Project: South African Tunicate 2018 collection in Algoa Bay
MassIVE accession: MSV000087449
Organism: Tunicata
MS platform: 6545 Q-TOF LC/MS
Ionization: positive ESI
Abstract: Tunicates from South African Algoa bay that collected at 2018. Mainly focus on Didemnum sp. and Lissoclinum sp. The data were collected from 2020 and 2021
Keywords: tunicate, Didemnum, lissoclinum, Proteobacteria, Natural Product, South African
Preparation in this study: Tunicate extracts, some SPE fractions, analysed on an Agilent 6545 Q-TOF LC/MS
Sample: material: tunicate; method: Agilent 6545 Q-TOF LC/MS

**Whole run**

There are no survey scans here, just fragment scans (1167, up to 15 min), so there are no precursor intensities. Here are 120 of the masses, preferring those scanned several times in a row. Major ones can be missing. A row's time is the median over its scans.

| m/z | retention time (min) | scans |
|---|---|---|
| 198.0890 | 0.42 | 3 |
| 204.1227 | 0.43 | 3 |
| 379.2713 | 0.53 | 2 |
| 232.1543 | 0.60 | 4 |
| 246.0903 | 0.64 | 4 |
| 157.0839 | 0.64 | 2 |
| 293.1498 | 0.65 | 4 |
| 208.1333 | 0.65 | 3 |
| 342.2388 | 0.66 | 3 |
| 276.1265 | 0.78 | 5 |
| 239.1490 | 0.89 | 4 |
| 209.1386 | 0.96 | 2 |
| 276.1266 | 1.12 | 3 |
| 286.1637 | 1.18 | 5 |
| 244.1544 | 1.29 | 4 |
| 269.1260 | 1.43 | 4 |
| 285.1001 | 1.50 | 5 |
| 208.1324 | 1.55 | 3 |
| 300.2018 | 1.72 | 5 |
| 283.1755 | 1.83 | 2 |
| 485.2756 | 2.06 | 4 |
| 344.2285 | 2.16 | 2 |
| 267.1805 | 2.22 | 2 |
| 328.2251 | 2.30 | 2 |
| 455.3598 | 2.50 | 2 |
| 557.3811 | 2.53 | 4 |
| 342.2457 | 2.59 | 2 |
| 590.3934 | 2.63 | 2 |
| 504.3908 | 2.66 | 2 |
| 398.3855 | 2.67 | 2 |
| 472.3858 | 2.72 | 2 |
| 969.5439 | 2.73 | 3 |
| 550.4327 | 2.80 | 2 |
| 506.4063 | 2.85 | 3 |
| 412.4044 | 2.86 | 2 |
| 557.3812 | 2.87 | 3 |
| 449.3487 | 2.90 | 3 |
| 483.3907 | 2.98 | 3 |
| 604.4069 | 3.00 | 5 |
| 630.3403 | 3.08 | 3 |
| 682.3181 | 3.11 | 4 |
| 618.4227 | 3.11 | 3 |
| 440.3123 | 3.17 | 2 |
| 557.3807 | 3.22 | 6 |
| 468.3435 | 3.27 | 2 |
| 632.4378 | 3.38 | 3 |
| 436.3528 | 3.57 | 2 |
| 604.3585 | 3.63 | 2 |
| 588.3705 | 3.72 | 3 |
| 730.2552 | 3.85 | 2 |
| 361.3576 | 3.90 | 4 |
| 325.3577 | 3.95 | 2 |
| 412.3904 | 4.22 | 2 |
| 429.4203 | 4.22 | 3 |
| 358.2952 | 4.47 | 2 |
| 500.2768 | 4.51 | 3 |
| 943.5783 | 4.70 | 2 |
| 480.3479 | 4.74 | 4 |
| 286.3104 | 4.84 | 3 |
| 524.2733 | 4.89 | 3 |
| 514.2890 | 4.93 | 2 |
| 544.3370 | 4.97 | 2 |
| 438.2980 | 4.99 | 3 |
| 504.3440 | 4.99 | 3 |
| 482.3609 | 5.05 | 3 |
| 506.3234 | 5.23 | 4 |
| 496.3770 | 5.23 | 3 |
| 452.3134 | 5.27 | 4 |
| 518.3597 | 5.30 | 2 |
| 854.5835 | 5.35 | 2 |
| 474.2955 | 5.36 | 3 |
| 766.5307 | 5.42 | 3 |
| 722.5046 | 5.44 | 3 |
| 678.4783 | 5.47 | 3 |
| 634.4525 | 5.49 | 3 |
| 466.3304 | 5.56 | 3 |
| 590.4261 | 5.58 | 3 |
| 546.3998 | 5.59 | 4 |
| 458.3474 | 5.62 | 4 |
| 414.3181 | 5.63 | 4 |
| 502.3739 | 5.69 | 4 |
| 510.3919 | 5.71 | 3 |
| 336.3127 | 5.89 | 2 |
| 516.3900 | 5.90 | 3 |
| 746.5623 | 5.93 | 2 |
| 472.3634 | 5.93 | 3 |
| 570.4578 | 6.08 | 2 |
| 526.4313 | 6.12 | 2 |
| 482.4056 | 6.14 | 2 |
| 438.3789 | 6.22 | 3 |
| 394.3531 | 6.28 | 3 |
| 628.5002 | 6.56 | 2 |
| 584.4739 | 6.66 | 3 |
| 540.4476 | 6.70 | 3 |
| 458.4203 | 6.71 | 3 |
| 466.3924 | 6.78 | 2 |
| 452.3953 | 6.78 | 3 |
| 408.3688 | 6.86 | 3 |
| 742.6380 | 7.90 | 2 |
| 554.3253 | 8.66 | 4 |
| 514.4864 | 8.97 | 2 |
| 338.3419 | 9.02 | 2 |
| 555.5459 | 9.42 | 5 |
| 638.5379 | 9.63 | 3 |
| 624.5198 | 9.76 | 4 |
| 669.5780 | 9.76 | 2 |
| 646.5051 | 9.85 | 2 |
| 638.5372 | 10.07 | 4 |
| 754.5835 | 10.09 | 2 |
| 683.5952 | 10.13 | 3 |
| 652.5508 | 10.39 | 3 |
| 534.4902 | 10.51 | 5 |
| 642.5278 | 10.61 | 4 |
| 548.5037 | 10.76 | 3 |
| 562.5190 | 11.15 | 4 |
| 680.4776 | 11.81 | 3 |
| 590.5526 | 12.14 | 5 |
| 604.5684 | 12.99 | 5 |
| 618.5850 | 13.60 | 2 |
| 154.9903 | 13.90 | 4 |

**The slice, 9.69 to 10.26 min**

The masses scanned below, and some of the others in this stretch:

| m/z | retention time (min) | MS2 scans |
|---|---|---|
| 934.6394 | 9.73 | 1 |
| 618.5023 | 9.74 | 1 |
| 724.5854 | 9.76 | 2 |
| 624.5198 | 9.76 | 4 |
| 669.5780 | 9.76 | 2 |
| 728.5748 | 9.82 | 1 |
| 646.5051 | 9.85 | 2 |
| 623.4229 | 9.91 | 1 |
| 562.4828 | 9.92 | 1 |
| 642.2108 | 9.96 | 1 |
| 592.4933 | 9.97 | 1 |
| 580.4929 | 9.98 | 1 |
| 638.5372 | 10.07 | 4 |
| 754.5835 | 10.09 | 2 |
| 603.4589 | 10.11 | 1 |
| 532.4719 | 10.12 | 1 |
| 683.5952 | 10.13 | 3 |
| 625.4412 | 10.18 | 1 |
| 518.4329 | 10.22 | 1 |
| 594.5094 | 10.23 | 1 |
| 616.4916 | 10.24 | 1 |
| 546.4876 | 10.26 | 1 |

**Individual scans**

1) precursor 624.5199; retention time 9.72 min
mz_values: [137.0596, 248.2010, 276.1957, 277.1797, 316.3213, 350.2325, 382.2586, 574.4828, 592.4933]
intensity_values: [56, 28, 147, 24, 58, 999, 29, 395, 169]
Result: Ion formula probably C37H70NO6+. Some main peaks are unassigned, so the spectrum may be mixed.

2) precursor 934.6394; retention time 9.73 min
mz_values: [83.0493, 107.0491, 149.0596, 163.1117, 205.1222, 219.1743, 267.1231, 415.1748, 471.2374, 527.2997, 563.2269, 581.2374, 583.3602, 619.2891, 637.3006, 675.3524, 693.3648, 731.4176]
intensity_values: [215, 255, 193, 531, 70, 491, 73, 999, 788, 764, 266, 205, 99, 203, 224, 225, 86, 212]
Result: Likely CC(C)(C)c1cc(CCC(=O)OCC(CO)(COC(=O)CCc2cc(C(C)(C)C)c(O)c(C(C)(C)C)c2)COC(=O)CCc2cc(C(C)(C)C)c(O)c(C(C)(C)C)c2)cc(C(C)(C)C)c1O (C56H84O10, [M+NH4]+).
Peaks:
  693.3648 C40H53O10+
  637.3006 C36H45O10+
  583.3602 C35H51O7+
  581.2374 C32H37O10+
  527.2997 C31H43O7+
  471.2374 C27H35O7+
  415.1748 C23H27O7+
  267.1231 C14H19O5+
  219.1743 C15H23O+ from *Cc1cc(C(C)(C)C)c(O)c(C(C)(C)C)c1
  205.1222 C13H17O2+
  163.1117 C11H15O+
  149.0596 C9H9O2+
  107.0491 C7H7O+ hydroxybenzyl
  83.0493 C5H7O+
Possible structures for C56H84O10 [M+NH4]+ (probability):
  CC(C)(C)c1cc(CCC(=O)OCC(CO)(COC(=O)CCc2cc(C(C)(C)C)c(O)c(C(C)(C)C)c2)COC(=O)CCc2cc(C(C)(C)C)c(O)c(C(C)(C)C)c2)cc(C(C)(C)C)c1O: 75%
  other: 25%

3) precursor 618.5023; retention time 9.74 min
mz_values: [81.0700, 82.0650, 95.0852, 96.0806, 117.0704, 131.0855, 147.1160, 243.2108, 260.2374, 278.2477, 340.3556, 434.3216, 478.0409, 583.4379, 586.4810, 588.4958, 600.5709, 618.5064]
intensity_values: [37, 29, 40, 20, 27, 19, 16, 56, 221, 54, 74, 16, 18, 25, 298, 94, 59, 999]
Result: Low-mass fragments fit 147.1160 C11H15+, 131.0855 C10H11+, 117.0704 C9H9+, 96.0806 C6H10N+, 95.0852 C7H11+, 82.0650 C5H8N+, 81.0700 C6H9+.

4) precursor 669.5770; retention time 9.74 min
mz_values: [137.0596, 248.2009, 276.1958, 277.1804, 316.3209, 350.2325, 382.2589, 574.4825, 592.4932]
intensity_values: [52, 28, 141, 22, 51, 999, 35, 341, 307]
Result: Tentative formulas, best first: C39H77N2O6+, score 0.76. Under C39H77N2O6+: assigned product ions: 592.4932 C36H66NO5+, 574.4825 C36H64NO4+, 350.2325 C20H32NO4+, 316.3209 C19H42NO2+, 276.1958 C17H26NO2+, 137.0596 C8H9O2+.

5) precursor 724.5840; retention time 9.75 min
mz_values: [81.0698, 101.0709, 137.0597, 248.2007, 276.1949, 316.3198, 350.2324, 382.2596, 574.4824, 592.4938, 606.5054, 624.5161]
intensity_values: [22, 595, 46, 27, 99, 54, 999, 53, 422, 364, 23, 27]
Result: Low-mass fragments fit 101.0709 C4H9N2O+. Tentative formulas, best first: C41H78N3O7+, score 0.11.

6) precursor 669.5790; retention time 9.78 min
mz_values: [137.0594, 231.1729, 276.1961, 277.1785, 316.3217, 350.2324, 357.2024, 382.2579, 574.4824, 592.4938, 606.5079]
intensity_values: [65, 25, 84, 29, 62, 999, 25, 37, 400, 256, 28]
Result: Tentative formulas, best first: C39H77N2O6+, score 0.57. Under C39H77N2O6+: fragment formulas: 592.4938 C36H66NO5+, 574.4824 C36H64NO4+, 350.2324 C20H32NO4+, 316.3217 C19H42NO2+, 276.1961 C17H26NO2+, 137.0594 C8H9O2+.

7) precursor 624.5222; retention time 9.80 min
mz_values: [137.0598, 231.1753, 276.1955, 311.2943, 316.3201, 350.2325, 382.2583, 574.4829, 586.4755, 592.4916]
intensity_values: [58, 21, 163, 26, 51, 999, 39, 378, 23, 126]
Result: Ion formula probably C37H70NO6+. Some main peaks are unassigned, so the spectrum may be mixed.

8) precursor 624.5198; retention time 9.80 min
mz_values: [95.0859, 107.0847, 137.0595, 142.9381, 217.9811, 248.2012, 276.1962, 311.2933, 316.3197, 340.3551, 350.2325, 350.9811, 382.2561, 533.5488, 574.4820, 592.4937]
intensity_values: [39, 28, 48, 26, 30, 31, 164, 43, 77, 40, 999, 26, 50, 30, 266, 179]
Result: Ion formula probably C37H70NO6+. Some main peaks are unassigned, so the spectrum may be mixed.

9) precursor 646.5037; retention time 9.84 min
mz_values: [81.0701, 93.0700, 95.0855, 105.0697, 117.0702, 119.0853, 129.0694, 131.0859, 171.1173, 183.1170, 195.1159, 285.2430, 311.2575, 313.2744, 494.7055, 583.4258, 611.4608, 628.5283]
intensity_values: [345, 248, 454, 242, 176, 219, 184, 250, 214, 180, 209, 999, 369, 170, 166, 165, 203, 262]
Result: Ion formula probably C37H69NNaO6+. Another ion of the same compound would help confirm this.
Peaks:
  313.2744 C19H37O3+
  311.2575 C19H35O3+
  285.2430 C17H33O3+
  195.1159 C15H15+
  183.1170 C14H15+
  171.1173 C13H15+
  131.0859 C10H11+
  129.0694 C10H9+
  119.0853 C9H11+
  117.0702 C9H9+
  105.0697 C8H9+
  95.0855 C7H11+
  93.0700 C7H9+
  81.0701 C6H9+

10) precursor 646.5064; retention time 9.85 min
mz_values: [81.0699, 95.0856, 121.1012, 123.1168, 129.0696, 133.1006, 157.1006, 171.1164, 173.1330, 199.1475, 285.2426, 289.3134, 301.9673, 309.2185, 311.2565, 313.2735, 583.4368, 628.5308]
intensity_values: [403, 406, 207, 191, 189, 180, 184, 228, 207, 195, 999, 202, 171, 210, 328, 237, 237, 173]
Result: Ion formula probably C39H68NO6+.
Peaks:
  583.4368 C37H59O5+
  313.2735 C19H37O3+
  311.2565 C19H35O3+
  285.2426 C17H33O3+
  199.1475 C15H19+
  173.1330 C13H17+
  171.1164 C13H15+
  157.1006 C12H13+
  133.1006 C10H13+
  129.0696 C10H9+
  123.1168 C9H15+
  121.1012 C9H13+
  95.0856 C7H11+
  81.0699 C6H9+

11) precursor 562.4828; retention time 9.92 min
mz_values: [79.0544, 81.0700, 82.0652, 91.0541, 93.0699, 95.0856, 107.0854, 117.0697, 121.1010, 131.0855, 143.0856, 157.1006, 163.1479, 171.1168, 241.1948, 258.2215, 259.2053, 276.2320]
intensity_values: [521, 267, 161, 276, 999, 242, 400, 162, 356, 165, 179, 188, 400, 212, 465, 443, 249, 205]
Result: A weak lead: Cer 35:4;O3, C35H63NO4, [M+H]+.
Peaks:
  276.2320 C18H30NO+
  259.2053 C18H27O+
  258.2215 C18H28N+
  241.1948 C18H25+
  171.1168 C13H15+
  163.1479 C12H19+
  157.1006 C12H13+
  143.0856 C11H11+
  131.0855 C10H11+
  121.1010 C9H13+
  117.0697 C9H9+
  107.0854 C8H11+
  95.0856 C7H11+
  93.0699 C7H9+
  91.0541 C7H7+
  82.0652 C5H8N+
  81.0700 C6H9+
  79.0544 C6H7+

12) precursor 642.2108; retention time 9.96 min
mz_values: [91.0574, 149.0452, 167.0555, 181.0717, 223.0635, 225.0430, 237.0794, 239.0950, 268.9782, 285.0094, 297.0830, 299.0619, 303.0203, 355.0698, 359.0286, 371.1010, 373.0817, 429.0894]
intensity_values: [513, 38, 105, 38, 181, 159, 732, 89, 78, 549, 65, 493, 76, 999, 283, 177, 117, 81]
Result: Likely siloxane background ion.

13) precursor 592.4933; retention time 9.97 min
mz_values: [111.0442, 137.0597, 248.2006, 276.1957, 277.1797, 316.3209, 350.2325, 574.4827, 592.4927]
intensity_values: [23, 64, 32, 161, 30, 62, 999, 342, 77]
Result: C36H66NO5+ fits the precursor's mass; [M+H]+ of C36H65NO5. Structure not assigned.
Peaks:
  592.4927 C36H66NO5+ (precursor)
  574.4827 C36H64NO4+ loss of H2O
  350.2325 C20H32NO4+
  316.3209 C19H42NO2+
  276.1957 C17H26NO2+
  137.0597 C8H9O2+

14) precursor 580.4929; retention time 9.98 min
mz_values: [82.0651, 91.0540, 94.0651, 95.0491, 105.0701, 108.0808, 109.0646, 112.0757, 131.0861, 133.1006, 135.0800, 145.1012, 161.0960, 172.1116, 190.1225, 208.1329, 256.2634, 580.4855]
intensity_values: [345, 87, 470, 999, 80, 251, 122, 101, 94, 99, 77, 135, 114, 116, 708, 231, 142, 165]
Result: Ion formula probably C35H66NO5+. Another ion of the same compound would help confirm this.
Peaks:
  256.2634 C16H34NO+
  208.1329 C12H18NO2+
  190.1225 C12H16NO+
  172.1116 C12H14N+
  161.0960 C11H13O+
  145.1012 C11H13+
  135.0800 C9H11O+
  133.1006 C10H13+
  131.0861 C10H11+
  112.0757 C6H10NO+
  109.0646 C7H9O+
  108.0808 C7H10N+
  105.0701 C8H9+
  95.0491 C6H7O+
  94.0651 C6H8N+
  91.0540 C7H7+
  82.0651 C5H8N+

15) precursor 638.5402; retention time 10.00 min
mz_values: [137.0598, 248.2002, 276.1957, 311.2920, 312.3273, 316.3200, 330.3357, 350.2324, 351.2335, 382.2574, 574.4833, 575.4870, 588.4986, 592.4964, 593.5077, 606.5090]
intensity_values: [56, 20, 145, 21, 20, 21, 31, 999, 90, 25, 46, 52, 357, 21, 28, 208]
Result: Ion formula probably C38H72NO6+.
Peaks:
  606.5090 C37H68NO5+ loss of CH4O
  588.4986 C37H66NO4+
  574.4833 C36H64NO4+
  350.2324 C20H32NO4+
  276.1957 C17H26NO2+
  137.0598 C8H9O2+

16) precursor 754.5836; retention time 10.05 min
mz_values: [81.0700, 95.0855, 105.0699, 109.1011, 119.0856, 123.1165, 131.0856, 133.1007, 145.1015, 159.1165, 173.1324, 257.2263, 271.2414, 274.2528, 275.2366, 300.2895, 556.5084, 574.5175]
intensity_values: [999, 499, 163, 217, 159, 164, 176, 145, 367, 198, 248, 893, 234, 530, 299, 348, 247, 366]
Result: Likely the lipid HexCer 37:3;O3 (C43H79NO9, [M+H]+).
Peaks:
  574.5175 C37H68NO3+
  556.5084 C37H66NO2+
  300.2895 C18H38NO2+
  275.2366 C19H31O+
  274.2528 C19H32N+
  271.2414 C20H31+
  257.2263 C19H29+
  173.1324 C13H17+
  159.1165 C12H15+
  145.1015 C11H13+
  133.1007 C10H13+
  131.0856 C10H11+
  123.1165 C9H15+
  119.0856 C9H11+
  109.1011 C8H13+
  105.0699 C8H9+
  95.0855 C7H11+
  81.0700 C6H9+

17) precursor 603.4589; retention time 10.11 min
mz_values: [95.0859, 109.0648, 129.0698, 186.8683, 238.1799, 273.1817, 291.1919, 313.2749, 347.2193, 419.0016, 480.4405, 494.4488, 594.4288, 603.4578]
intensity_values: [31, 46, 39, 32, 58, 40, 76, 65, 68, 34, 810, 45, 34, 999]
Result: Low-mass fragments fit 109.0648 C7H9O+. Tentative formulas, best first: C32H63N2O8+, score 0.19.

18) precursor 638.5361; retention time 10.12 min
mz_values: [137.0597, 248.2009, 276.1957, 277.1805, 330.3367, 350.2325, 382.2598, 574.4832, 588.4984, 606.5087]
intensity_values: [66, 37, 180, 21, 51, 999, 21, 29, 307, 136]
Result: Ion formula probably C38H72NO6+.
Peaks:
  606.5087 C37H68NO5+ loss of CH4O
  588.4984 C37H66NO4+
  350.2325 C20H32NO4+
  330.3367 C20H44NO2+
  276.1957 C17H26NO2+
  137.0597 C8H9O2+

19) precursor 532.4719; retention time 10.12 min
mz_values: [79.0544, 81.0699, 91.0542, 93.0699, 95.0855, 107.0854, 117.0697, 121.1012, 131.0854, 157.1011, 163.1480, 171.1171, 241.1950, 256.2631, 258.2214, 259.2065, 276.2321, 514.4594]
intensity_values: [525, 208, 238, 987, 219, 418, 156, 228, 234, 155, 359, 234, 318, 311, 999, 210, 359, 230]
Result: Ion C34H62NO3+, likely [M+H]+ of C34H61NO3; structure open.
Peaks:
  514.4594 C34H60NO2+ loss of H2O
  276.2321 C18H30NO+
  259.2065 C18H27O+
  258.2214 C18H28N+
  256.2631 C16H34NO+
  241.1950 C18H25+
  171.1171 C13H15+
  163.1480 C12H19+
  157.1011 C12H13+
  131.0854 C10H11+
  121.1012 C9H13+
  117.0697 C9H9+
  107.0854 C8H11+
  95.0855 C7H11+
  93.0699 C7H9+
  91.0542 C7H7+
  81.0699 C6H9+
  79.0544 C6H7+

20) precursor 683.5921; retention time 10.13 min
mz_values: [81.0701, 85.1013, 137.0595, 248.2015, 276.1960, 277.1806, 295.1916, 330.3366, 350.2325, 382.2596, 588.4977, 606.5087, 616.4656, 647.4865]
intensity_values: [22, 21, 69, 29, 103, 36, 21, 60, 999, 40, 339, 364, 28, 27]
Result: Tentative formulas, best first: C40H79N2O6+, score 0.47.

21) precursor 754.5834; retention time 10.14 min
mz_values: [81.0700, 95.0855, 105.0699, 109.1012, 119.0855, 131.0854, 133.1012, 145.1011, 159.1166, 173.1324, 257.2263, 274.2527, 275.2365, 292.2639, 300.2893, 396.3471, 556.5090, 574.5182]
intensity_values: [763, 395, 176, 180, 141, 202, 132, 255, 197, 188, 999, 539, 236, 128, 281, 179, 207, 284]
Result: Likely the lipid HexCer 37:3;O3 (C43H79NO9, [M+H]+).
Peaks:
  574.5182 C37H68NO3+
  556.5090 C37H66NO2+
  396.3471 C24H46NO3+
  300.2893 C18H38NO2+
  292.2639 C19H34NO+
  275.2365 C19H31O+
  274.2527 C19H32N+
  257.2263 C19H29+
  173.1324 C13H17+
  159.1166 C12H15+
  145.1011 C11H13+
  133.1012 C10H13+
  131.0854 C10H11+
  119.0855 C9H11+
  109.1012 C8H13+
  105.0699 C8H9+
  95.0855 C7H11+
  81.0700 C6H9+

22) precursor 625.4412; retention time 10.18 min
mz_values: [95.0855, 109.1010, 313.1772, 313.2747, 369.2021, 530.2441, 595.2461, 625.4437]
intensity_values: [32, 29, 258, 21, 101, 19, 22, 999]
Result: Low-mass fragments fit 109.1010 C8H13+, 95.0855 C7H11+. Tentative formulas, best first: C34H61N2O8+, score 0.28.

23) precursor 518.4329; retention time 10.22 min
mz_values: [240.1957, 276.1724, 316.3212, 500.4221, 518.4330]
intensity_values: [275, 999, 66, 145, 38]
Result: Losses from the precursor: H2O to 500.4221. Tentative formulas, best first: C29H61NO4P+, score 0.53; C31H56N3O3+, score 0.23. Top candidate: [M+H]+ of C29H60NO4P. Under C29H61NO4P+: peaks explained: 500.4221 C29H59NO3P+, 276.1724 C13H27NO3P+.

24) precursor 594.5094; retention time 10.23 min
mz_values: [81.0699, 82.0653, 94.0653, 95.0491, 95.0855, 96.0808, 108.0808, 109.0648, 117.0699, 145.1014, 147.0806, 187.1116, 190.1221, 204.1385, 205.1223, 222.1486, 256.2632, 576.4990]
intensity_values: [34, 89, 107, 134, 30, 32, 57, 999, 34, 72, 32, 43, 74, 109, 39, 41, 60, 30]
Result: Ion formula probably C36H68NO5+.
Peaks:
  256.2632 C16H34NO+
  222.1486 C13H20NO2+
  204.1385 C13H18NO+
  190.1221 C12H16NO+
  187.1116 C13H15O+
  145.1014 C11H13+
  109.0648 C7H9O+
  108.0808 C7H10N+
  95.0491 C6H7O+
  94.0653 C6H8N+
  82.0653 C5H8N+

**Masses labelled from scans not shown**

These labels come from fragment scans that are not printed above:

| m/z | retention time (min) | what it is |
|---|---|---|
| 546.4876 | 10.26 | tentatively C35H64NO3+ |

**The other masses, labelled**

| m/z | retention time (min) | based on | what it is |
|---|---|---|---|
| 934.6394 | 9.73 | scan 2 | likely CC(C)(C)c1cc(CCC(=O)OCC(CO)(COC(=O)CCc2cc(C(C)(C)C)c(O)c(C(C)(C)C)c2)COC(=O)CCc2cc(C(C)(C)C)c(O)c(C(C)(C)C)c2)cc(C(C)(C)C)c1O, C56H84O10 [M+NH4]+, usually a lab contaminant |
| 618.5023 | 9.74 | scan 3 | not assigned |
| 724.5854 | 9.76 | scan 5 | not assigned |
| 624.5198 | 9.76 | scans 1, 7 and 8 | tentatively C37H70NO6+ (the spectrum may be mixed) |
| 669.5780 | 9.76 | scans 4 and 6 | not assigned |
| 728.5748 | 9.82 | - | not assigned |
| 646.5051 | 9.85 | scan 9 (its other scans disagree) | tentatively C37H69NNaO6+ |
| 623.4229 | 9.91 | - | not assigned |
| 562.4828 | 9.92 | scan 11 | tentatively Cer 35:4;O3, C35H63NO4 [M+H]+ |
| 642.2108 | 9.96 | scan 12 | probably a siloxane background ion |
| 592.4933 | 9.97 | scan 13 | probably C36H65NO5 [M+H]+ |
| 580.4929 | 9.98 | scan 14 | tentatively C35H66NO5+ |
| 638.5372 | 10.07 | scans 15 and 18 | tentatively C38H72NO6+ |
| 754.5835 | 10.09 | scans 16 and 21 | likely HexCer 37:3;O3, C43H79NO9 [M+H]+ |
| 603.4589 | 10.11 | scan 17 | not assigned |
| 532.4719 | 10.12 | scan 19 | probably C34H61NO3 [M+H]+ |
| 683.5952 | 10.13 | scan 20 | not assigned |
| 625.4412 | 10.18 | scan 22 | not assigned |
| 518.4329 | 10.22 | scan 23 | not assigned |
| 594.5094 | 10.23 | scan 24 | tentatively C36H68NO5+ |
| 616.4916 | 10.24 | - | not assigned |